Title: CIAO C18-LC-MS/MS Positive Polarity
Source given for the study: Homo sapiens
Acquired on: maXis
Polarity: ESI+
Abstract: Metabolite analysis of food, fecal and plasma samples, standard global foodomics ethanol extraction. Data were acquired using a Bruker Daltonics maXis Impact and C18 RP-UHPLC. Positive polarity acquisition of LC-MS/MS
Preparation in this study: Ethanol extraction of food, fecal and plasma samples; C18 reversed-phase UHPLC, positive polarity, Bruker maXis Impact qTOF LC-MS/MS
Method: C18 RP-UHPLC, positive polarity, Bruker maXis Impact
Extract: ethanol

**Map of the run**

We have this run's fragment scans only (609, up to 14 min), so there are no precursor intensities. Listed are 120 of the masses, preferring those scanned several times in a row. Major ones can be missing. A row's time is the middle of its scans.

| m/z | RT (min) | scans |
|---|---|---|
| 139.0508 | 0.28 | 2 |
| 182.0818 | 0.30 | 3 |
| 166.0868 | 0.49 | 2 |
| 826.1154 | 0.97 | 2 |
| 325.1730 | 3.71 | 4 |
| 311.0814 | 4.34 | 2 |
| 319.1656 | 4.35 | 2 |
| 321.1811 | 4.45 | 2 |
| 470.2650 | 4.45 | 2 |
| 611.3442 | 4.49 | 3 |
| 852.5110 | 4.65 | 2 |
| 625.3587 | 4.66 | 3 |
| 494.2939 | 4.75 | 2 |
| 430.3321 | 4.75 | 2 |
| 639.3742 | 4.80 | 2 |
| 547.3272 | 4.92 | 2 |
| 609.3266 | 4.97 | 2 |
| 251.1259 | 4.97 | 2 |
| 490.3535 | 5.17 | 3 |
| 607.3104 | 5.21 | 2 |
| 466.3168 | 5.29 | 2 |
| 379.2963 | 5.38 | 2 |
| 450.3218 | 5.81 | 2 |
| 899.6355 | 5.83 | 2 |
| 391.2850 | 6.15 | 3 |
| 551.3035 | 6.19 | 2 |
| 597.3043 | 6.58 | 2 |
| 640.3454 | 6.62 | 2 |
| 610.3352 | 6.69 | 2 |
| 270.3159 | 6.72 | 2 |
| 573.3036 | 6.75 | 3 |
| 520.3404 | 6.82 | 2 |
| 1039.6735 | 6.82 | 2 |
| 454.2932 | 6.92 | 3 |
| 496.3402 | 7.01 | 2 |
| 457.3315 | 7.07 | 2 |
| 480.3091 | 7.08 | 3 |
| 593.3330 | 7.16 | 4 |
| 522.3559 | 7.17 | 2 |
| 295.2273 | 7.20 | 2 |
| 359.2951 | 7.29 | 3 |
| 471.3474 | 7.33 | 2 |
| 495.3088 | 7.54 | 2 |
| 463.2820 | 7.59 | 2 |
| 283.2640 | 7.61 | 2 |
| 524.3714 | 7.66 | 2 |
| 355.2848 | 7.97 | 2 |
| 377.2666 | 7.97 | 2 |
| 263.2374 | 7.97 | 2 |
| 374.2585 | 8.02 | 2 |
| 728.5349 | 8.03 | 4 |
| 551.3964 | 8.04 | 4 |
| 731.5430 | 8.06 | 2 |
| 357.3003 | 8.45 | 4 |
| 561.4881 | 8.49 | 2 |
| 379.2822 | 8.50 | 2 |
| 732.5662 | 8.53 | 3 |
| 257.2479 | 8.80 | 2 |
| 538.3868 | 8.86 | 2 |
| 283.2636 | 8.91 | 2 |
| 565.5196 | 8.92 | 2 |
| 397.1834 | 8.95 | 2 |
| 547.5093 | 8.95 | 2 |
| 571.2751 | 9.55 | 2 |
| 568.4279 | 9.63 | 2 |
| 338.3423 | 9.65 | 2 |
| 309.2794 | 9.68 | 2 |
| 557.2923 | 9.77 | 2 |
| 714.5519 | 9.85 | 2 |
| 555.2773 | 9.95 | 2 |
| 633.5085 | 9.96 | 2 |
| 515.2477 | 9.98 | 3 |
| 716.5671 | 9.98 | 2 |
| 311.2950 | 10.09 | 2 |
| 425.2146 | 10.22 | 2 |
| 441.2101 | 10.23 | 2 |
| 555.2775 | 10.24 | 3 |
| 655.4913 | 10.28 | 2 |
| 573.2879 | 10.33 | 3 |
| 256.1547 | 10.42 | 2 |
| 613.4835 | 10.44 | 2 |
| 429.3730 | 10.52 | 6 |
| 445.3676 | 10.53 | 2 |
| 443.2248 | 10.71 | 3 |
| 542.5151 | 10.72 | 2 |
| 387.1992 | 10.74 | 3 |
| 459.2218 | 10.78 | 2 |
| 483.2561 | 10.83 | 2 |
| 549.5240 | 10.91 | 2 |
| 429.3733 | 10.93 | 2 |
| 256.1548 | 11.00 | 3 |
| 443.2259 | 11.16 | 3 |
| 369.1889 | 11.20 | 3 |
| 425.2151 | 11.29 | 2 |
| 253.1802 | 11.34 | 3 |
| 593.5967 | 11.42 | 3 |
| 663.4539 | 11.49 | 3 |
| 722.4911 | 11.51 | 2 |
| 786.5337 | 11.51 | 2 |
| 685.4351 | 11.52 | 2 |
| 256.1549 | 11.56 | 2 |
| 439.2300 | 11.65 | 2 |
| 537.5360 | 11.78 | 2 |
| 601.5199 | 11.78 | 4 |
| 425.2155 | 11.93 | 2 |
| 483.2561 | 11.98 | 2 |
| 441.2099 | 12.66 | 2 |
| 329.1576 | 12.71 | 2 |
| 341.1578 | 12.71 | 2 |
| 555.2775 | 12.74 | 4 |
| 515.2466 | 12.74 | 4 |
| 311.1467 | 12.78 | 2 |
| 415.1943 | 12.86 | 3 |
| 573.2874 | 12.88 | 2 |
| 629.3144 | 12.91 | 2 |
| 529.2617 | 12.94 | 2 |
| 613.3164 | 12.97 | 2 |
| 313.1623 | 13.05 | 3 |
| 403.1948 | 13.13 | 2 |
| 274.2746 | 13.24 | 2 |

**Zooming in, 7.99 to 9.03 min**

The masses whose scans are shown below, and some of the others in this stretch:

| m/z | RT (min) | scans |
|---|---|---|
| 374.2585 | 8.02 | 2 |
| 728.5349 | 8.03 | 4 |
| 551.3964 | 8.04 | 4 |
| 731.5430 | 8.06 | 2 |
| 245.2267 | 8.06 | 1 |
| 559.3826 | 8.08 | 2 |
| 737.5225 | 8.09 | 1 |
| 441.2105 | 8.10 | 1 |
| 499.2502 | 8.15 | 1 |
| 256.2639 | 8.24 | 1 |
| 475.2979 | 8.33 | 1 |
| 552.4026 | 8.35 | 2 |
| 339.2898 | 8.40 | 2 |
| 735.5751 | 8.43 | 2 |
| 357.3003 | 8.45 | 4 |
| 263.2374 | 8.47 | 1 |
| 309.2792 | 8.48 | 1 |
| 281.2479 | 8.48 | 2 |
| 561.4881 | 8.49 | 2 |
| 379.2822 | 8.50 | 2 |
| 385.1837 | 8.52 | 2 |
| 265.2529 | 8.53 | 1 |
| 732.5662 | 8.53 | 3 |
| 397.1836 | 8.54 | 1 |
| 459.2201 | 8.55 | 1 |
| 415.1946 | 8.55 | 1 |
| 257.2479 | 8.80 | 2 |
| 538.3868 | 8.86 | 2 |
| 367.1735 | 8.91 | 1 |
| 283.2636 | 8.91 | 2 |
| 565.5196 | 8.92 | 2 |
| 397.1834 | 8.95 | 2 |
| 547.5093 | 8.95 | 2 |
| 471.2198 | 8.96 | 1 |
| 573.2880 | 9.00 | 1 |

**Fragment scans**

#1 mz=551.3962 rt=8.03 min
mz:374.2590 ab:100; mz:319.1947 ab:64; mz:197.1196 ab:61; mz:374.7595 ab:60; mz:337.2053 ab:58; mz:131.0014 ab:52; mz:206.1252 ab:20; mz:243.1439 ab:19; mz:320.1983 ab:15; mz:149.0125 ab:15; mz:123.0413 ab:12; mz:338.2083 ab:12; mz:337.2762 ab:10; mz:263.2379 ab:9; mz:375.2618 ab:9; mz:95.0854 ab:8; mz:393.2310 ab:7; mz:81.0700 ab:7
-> Low-mass fragments fit 95.0854 C7H11+, 81.0700 C6H9+. Formula: undetermined. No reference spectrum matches.

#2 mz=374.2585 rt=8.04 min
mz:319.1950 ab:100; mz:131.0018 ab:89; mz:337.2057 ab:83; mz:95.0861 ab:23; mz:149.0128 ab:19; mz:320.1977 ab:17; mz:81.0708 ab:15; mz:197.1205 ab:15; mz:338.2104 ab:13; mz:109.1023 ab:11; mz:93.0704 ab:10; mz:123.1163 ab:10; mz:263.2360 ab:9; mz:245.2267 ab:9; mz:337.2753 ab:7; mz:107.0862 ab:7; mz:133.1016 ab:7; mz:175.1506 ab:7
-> Low-mass fragments fit 133.1016 C10H13+, 107.0862 C8H11+, 95.0861 C7H11+, 93.0704 C7H9+, 81.0708 C6H9+. Formula: undetermined. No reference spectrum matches.

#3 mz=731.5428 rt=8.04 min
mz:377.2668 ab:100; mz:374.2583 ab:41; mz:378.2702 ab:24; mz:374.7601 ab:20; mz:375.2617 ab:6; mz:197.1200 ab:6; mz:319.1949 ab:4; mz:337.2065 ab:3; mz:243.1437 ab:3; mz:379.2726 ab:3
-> Tentatively the lipid MG 18:2 (C21H38O4, [2M+Na]+). This ion alone may not settle the call. Confidence 0.50.
Assigned peaks: 377.2668 C21H38NaO4+

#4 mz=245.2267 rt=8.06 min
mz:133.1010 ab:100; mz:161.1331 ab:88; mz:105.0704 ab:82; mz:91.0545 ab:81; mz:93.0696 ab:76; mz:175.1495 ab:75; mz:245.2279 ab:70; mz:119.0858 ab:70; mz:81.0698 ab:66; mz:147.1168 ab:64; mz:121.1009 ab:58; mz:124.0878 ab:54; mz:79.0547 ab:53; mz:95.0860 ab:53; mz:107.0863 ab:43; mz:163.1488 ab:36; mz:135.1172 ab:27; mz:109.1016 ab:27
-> Ion formula C18H29+; adduct and structure open. Confidence 1.00.
Structure candidates for C18H30O [M+H-H2O]+, most likely first: 0.44 octadeca-7,9,12,15-tetraen-6-ol, CCC=CCC=CCC=CC=CC(O)CCCCC; 0.06 octadeca-3,6,10,12-tetraen-9-ol, CCC=CCC=CCC(O)C=CC=CCCCCC; 0.04 octadeca-4,6,9,12-tetraen-3-ol, CCCCCC=CCC=CCC=CC=CC(O)CC; 0.46 not listed
Assigned peaks: 79.0547 C6H7+; 81.0698 C6H9+; 91.0545 C7H7+; 93.0696 C7H9+; 95.0860 C7H11+; 105.0704 C8H9+; 107.0863 C8H11+; 109.1016 C8H13+; 119.0858 C9H11+; 133.1010 C10H13+; 135.1172 C10H15+; 147.1168 C11H15+ loss of C7H14; 161.1331 C12H17+ loss of C6H12; 163.1488 C12H19+ loss of C6H10; 175.1495 C13H19+ loss of C5H10; 245.2279 C18H29+ precursor

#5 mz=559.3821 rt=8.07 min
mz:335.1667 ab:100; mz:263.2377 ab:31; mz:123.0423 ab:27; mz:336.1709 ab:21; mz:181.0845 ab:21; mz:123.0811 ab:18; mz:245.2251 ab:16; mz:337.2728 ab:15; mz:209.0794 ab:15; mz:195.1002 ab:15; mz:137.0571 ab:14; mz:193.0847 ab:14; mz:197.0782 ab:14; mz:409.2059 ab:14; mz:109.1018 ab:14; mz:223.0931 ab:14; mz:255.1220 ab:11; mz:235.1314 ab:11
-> Low-mass fragments fit 109.1018 C8H13+. Formula: undetermined. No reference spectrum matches.

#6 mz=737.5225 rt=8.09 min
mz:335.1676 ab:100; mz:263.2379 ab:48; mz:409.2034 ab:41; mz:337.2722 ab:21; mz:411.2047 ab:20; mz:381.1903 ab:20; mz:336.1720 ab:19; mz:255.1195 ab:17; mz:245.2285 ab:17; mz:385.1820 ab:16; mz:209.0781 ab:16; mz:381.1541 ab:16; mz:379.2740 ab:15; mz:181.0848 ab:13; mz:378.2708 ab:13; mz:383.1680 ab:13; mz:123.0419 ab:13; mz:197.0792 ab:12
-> Formula: undetermined. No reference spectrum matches.

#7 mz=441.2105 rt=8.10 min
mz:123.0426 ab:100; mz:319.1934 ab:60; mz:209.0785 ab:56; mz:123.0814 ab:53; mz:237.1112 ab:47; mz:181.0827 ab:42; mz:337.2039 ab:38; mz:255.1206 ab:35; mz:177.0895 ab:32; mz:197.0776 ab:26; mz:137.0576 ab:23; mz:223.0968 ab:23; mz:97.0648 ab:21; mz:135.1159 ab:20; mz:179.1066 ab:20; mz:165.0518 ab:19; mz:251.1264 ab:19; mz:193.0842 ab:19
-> Formula: undetermined. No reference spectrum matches.

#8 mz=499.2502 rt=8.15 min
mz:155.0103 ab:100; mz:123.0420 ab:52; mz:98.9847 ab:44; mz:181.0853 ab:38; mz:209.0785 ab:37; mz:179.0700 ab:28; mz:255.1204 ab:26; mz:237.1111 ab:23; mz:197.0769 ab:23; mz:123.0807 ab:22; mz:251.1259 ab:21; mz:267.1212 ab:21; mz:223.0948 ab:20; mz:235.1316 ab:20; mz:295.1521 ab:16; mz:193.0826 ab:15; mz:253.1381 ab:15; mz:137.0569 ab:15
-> Formula: undetermined. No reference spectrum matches.

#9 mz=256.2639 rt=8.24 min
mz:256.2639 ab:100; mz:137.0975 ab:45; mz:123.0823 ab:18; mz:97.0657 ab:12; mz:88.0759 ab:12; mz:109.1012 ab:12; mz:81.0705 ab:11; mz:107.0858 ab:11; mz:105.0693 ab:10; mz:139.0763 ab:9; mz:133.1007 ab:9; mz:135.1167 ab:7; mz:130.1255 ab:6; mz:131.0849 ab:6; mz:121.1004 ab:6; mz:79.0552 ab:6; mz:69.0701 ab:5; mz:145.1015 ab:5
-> Best ion formula, uncertain: C16H34NO+.

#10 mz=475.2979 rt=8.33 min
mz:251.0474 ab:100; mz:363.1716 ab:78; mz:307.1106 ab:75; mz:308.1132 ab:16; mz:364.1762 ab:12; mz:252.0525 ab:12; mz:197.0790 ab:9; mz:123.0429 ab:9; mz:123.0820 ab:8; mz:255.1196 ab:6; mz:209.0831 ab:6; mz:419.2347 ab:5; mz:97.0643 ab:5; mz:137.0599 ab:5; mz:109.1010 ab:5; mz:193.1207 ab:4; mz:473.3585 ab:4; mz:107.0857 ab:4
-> Likely formula C28H43O4P ([M+H]+, ion C28H44O4P+). Confidence 0.86.
Assigned peaks: 97.0643 C6H9O+; 109.1010 C8H13+; 251.0474 C12H12O4P+; 307.1106 C16H20O4P+; 419.2347 C24H36O4P+ loss of C4H8

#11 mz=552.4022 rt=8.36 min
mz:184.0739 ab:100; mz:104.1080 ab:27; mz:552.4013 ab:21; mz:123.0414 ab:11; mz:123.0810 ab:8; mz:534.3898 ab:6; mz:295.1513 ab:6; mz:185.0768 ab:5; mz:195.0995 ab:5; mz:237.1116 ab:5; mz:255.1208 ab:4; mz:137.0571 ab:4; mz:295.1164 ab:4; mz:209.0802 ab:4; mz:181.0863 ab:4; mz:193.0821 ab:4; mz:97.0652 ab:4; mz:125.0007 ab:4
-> [M+H]+ of LPC 20:0, C28H58NO7P (rule-based lipid annotation). The spectrum gives chain length, not branching or attachment site.
Assigned peaks: 104.1080 C5H14NO+; 184.0739 C5H15NO4P+; 552.4013 C28H59NO7P+ precursor

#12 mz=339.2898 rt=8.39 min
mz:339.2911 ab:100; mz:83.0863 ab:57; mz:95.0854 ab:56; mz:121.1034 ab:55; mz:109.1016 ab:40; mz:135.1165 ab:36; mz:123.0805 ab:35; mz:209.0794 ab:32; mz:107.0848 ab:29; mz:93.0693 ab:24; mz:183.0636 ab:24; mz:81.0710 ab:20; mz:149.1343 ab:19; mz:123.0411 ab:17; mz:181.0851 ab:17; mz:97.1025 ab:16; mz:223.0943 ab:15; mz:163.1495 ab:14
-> Ion formula C21H39O3+; adduct and structure open. Confidence 0.99.
Assigned peaks: 81.0710 C6H9+; 83.0863 C6H11+; 93.0693 C7H9+; 95.0854 C7H11+; 97.1025 C7H13+; 109.1016 C8H13+; 135.1165 C10H15+; 163.1495 C12H19+; 339.2911 C21H39O3+ precursor

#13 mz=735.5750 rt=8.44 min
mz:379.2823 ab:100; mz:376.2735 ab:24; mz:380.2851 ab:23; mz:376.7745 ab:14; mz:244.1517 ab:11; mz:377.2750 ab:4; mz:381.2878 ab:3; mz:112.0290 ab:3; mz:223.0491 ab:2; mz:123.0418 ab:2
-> Ion formula C42H80NaO8+; adduct and structure open. Confidence 0.95. Likely class: Glycerolipids.
Assigned peaks: 379.2823 C21H40NaO4+

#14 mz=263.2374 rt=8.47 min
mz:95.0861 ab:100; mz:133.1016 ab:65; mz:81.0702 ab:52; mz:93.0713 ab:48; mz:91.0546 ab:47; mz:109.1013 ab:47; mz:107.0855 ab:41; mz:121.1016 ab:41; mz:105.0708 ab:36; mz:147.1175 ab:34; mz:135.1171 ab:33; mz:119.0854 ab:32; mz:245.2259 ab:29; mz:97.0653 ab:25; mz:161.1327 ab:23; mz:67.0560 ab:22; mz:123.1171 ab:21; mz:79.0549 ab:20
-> Ion formula C18H31O+; adduct and structure open. Confidence 1.00.
Assigned peaks: 79.0549 C6H7+; 81.0702 C6H9+; 91.0546 C7H7+; 95.0861 C7H11+; 97.0653 C6H9O+; 105.0708 C8H9+; 107.0855 C8H11+; 109.1013 C8H13+; 119.0854 C9H11+; 123.1171 C9H15+; 133.1016 C10H13+; 135.1171 C10H15+; 147.1175 C11H15+; 161.1327 C12H17+

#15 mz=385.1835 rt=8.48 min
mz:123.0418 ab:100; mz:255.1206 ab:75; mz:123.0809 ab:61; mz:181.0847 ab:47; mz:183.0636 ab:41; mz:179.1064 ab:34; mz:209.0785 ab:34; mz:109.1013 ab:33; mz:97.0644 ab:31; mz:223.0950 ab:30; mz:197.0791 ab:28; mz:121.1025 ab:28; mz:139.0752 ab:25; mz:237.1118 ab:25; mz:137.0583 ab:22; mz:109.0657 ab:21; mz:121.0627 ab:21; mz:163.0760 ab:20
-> Low-mass fragments fit 109.1013 C8H13+, 109.0657 C7H9O+. Formula: undetermined. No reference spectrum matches.

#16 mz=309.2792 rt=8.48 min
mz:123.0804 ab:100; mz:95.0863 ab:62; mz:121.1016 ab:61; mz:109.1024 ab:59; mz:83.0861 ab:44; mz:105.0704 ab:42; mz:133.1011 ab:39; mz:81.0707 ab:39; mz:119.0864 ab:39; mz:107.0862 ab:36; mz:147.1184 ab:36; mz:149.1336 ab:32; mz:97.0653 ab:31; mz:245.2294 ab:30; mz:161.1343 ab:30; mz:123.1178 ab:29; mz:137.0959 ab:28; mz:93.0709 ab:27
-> Likely formula C20H36O2 ([M+H]+, ion C20H37O2+). Confidence 0.90.
Assigned peaks: 81.0707 C6H9+; 83.0861 C6H11+; 93.0709 C7H9+; 95.0863 C7H11+; 97.0653 C6H9O+; 105.0704 C8H9+; 107.0862 C8H11+; 109.1024 C8H13+; 119.0864 C9H11+; 123.1178 C9H15+; 133.1011 C10H13+; 137.0959 C9H13O+; 149.1336 C11H17+

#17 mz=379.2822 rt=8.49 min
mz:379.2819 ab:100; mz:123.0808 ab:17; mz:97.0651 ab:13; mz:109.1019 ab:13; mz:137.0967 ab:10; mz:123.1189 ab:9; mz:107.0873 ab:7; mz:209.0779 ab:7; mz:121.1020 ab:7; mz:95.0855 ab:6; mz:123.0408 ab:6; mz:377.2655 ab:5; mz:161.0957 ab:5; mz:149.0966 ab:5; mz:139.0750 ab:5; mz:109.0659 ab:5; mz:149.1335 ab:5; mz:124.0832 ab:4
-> Lipid MG 18:1 (C21H40O4, [M+Na]+); chains and positions are not fixed. This ion alone may not settle the call. Confidence 0.91.
Assigned peaks: 95.0855 C7H11+; 97.0651 C6H9O+; 109.0659 C7H9O+; 109.1019 C8H13+; 137.0967 C9H13O+; 139.0750 C8H11O2+; 149.0966 C10H13O+; 149.1335 C11H17+; 379.2819 C21H40NaO4+ precursor

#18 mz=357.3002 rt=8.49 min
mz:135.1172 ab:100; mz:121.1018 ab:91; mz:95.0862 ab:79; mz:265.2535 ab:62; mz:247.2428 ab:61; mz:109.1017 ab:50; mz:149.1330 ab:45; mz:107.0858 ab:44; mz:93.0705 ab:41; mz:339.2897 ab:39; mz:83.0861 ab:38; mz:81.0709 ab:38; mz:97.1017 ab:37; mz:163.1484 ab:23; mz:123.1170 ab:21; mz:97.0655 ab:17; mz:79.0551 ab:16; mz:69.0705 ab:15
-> Elutes with scan 17, and together they fit one molecule, C21H40O4, as [M+Na]+ there and [M+H]+ here. C21H40O4, seen as [M+H]+: MG 18:1.
Assigned peaks: 81.0709 C6H9+; 83.0861 C6H11+; 93.0705 C7H9+; 95.0862 C7H11+; 97.0655 C6H9O+; 97.1017 C7H13+; 107.0858 C8H11+; 109.1017 C8H13+; 123.1170 C9H15+; 135.1172 C10H15+; 149.1330 C11H17+; 163.1484 C12H19+; 247.2428 C18H31+; 265.2535 C18H33O+ loss of C3H8O3; 339.2897 C21H39O3+ loss of H2O

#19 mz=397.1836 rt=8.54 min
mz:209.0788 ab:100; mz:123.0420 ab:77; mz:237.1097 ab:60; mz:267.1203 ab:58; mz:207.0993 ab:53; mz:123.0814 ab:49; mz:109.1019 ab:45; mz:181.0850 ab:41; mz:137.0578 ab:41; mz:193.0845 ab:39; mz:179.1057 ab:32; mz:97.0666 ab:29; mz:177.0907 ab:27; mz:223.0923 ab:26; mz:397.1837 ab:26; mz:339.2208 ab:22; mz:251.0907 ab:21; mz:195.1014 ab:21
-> Likely formula C18H30O8 ([M+Na]+, ion C18H30NaO8+). Confidence 0.84.
Assigned peaks: 109.1019 C8H13+; 177.0907 C11H13O2+; 179.1057 C9H16NaO2+; 181.0850 C8H14NaO3+; 193.0845 C9H14NaO3+; 207.0993 C10H16NaO3+; 251.0907 C11H16NaO5+; 267.1203 C12H20NaO5+; 397.1837 C18H30NaO8+ precursor

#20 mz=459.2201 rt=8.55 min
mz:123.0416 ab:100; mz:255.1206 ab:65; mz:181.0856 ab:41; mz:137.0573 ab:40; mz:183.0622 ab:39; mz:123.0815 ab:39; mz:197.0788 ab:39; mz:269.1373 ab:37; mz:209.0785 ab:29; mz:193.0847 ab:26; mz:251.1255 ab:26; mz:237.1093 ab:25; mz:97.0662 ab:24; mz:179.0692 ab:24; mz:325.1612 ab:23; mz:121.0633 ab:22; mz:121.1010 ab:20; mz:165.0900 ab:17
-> Formula: undetermined. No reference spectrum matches.

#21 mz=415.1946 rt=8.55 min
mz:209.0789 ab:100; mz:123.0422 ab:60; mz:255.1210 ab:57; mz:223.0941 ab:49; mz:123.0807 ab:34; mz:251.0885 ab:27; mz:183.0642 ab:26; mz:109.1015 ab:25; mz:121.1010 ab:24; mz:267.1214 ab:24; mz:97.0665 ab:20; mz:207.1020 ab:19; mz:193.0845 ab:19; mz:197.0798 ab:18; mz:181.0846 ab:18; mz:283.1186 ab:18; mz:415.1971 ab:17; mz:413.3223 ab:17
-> Best ion formula, uncertain: C18H32NaO9+. This ion alone may not settle the call. Confidence 0.87.
Assigned peaks: 109.1015 C8H13+; 181.0846 C8H14NaO3+; 183.0642 C7H12NaO4+; 193.0845 C9H14NaO3+; 207.1020 C12H15O3+; 223.0941 C10H16NaO4+; 267.1214 C12H20NaO5+; 415.1971 C18H32NaO9+ precursor

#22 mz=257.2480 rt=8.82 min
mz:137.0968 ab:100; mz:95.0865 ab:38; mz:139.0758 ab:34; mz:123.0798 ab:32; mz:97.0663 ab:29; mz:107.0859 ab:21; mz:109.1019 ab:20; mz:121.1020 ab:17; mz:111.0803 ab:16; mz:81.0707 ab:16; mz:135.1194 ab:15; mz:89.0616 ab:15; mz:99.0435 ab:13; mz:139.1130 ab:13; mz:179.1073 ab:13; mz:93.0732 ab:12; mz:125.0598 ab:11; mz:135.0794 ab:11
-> Likely formula C16H32O2 ([M+H]+, ion C16H33O2+).

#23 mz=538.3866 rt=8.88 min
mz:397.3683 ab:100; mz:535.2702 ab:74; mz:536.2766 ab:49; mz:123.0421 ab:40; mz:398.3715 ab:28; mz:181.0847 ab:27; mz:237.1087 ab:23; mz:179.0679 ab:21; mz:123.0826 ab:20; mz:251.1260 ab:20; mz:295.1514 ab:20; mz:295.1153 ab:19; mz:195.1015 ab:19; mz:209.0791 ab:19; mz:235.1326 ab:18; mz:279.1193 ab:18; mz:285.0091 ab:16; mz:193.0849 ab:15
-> LPE 22:0, C27H56NO7P, [M+H]+; lysophosphatidylethanolamine by its class-specific fragments. Branching and the place of the chain on the backbone are not determined.
Assigned peaks: 397.3683 C25H49O3+

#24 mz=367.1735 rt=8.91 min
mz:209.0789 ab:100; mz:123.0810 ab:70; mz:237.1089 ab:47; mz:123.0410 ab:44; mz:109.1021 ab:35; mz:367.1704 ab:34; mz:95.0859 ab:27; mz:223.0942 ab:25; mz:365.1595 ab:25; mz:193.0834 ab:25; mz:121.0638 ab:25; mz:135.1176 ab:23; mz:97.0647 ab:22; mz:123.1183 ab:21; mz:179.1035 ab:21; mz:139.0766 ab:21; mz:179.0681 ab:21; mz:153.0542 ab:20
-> Best ion formula, uncertain: C17H28NaO7+. This spectrum alone may not be enough to confirm it. Confidence 0.67.
Assigned peaks: 95.0859 C7H11+; 97.0647 C6H9O+; 109.1021 C8H13+; 121.0638 C6H10NaO+; 135.1176 C10H15+; 139.0766 C8H11O2+; 179.0681 C8H12NaO3+; 193.0834 C9H14NaO3+; 223.0942 C10H16NaO4+; 367.1704 C17H28NaO7+ precursor

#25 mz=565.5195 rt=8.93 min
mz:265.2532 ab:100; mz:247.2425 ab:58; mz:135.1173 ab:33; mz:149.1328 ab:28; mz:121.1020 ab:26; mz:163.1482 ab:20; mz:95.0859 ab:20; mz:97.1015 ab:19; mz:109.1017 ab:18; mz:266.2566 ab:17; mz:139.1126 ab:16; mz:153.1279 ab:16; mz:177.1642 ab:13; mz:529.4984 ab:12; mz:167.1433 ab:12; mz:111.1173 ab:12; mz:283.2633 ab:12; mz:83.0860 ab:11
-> Ion formula C36H69O4+; adduct and structure open. Confidence 1.00.
Assigned peaks: 83.0860 C6H11+; 95.0859 C7H11+; 97.1015 C7H13+; 109.1017 C8H13+; 111.1173 C8H15+; 135.1173 C10H15+; 139.1126 C9H15O+; 149.1328 C11H17+; 153.1279 C10H17O+; 163.1482 C12H19+; 167.1433 C11H19O+; 177.1642 C13H21+; 247.2425 C18H31+; 265.2532 C18H33O+; 283.2633 C18H35O2+; 529.4984 C36H65O2+ loss of 2 H2O

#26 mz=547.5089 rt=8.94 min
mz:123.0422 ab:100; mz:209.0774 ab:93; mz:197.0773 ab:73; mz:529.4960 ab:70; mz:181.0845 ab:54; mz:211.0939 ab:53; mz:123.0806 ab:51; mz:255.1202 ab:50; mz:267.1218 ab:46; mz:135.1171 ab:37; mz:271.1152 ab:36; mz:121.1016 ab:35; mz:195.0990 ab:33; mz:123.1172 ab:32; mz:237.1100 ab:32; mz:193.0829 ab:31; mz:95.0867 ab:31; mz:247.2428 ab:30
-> Best ion formula, uncertain: C36H67O3+. This ion alone may not settle the call. Much of the strong signal is not assigned to this ion.

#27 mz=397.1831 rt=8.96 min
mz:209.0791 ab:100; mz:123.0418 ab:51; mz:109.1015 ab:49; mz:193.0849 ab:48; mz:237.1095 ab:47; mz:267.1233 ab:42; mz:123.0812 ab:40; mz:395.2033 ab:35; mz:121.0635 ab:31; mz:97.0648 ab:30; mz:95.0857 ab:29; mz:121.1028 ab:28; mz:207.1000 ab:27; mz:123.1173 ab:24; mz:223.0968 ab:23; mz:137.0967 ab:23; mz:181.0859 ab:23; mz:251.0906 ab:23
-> Likely formula C18H30O8 ([M+Na]+, ion C18H30NaO8+). Confidence 0.85.
Assigned peaks: 95.0857 C7H11+; 97.0648 C6H9O+; 109.1015 C8H13+; 121.0635 C6H10NaO+; 123.1173 C9H15+; 137.0967 C9H13O+; 181.0859 C10H13O3+; 193.0849 C9H14NaO3+; 207.1000 C10H16NaO3+; 223.0968 C12H15O4+; 251.0906 C11H16NaO5+; 267.1233 C14H19O5+

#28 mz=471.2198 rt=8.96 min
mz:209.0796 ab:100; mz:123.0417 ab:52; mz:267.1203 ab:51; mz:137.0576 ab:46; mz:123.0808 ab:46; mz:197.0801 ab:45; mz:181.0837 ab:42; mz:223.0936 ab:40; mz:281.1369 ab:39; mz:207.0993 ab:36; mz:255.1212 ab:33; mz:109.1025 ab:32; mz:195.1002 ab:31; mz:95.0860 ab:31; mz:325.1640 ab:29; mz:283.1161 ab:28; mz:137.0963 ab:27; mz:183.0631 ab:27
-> Low-mass fragments fit 137.0963 C9H13O+, 95.0860 C7H11+. Formula: undetermined. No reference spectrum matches.

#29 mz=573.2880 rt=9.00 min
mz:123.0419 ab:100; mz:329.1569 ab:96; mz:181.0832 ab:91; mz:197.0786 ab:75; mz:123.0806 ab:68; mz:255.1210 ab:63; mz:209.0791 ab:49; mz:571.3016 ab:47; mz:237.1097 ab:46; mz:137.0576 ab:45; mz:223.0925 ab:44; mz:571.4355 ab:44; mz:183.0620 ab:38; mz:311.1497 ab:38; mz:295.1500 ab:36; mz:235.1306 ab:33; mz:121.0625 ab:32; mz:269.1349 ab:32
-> Formula: undetermined. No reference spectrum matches.

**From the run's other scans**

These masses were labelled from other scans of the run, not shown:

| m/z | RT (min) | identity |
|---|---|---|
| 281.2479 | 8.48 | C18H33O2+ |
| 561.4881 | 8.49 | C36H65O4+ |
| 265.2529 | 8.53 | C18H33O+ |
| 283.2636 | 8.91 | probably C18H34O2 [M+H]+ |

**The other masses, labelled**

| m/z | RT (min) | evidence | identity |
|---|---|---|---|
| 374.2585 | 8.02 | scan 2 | unlabelled |
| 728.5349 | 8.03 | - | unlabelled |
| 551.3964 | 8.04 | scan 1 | unlabelled |
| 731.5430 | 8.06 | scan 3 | tentatively MG 18:2, C21H38O4 [2M+Na]+ |
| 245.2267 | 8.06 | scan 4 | C18H29+ |
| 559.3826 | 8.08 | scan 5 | unlabelled |
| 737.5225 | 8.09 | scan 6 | unlabelled |
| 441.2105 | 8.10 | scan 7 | unlabelled |
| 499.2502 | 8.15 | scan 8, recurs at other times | unlabelled (perhaps background, or a peak's tail) |
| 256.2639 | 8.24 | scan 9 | tentatively C16H34NO+ |
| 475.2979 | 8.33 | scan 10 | probably C28H43O4P [M+H]+ |
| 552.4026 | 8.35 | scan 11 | LPC 20:0, C28H58NO7P [M+H]+ |
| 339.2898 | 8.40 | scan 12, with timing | probably [M+H-H2O]+ of the molecule that gives 357.3003 (putatively MG 18:1) |
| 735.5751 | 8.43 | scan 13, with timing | probably [2M+Na]+ of the molecule that gives 357.3003 (putatively MG 18:1) |
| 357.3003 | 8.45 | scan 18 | putatively MG 18:1, C21H40O4 [M+H]+ |
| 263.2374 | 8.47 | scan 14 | C18H31O+ |
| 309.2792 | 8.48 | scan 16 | probably C20H36O2 [M+H]+ |
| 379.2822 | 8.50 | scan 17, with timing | probably [M+Na]+ of the molecule that gives 357.3003 (putatively MG 18:1) |
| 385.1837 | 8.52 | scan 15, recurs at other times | unlabelled (perhaps background, or a peak's tail) |
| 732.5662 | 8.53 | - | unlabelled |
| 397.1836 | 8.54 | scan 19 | probably C18H30O8 [M+Na]+ |
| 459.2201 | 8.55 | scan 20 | unlabelled |
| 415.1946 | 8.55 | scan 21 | tentatively C18H32NaO9+ |
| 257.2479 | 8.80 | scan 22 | probably C16H32O2 [M+H]+ |
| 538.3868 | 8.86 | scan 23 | LPE 22:0, C27H56NO7P [M+H]+ |
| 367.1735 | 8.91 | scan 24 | tentatively C17H28NaO7+ |
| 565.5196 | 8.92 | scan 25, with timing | probably [2M+H]+ of the molecule that gives 283.2636 (C18H34O2) |
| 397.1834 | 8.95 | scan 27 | probably C18H30O8 [M+Na]+ |
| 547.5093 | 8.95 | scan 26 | tentatively C36H67O3+ (the spectrum may be mixed) |
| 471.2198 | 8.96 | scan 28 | unlabelled |
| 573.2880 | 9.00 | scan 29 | unlabelled |

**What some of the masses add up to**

- At 8.45 min, 4 masses probably come from one molecule, putatively MG 18:1 (C21H40O4): 357.3003 [M+H]+, 379.2822 [M+Na]+, 339.2898 [M+H-H2O]+ and 735.5751 [2M+Na]+.
- At 8.91 min, 2 masses probably come from one molecule, C18H34O2: 283.2636 [M+H]+ and 565.5196 [2M+H]+.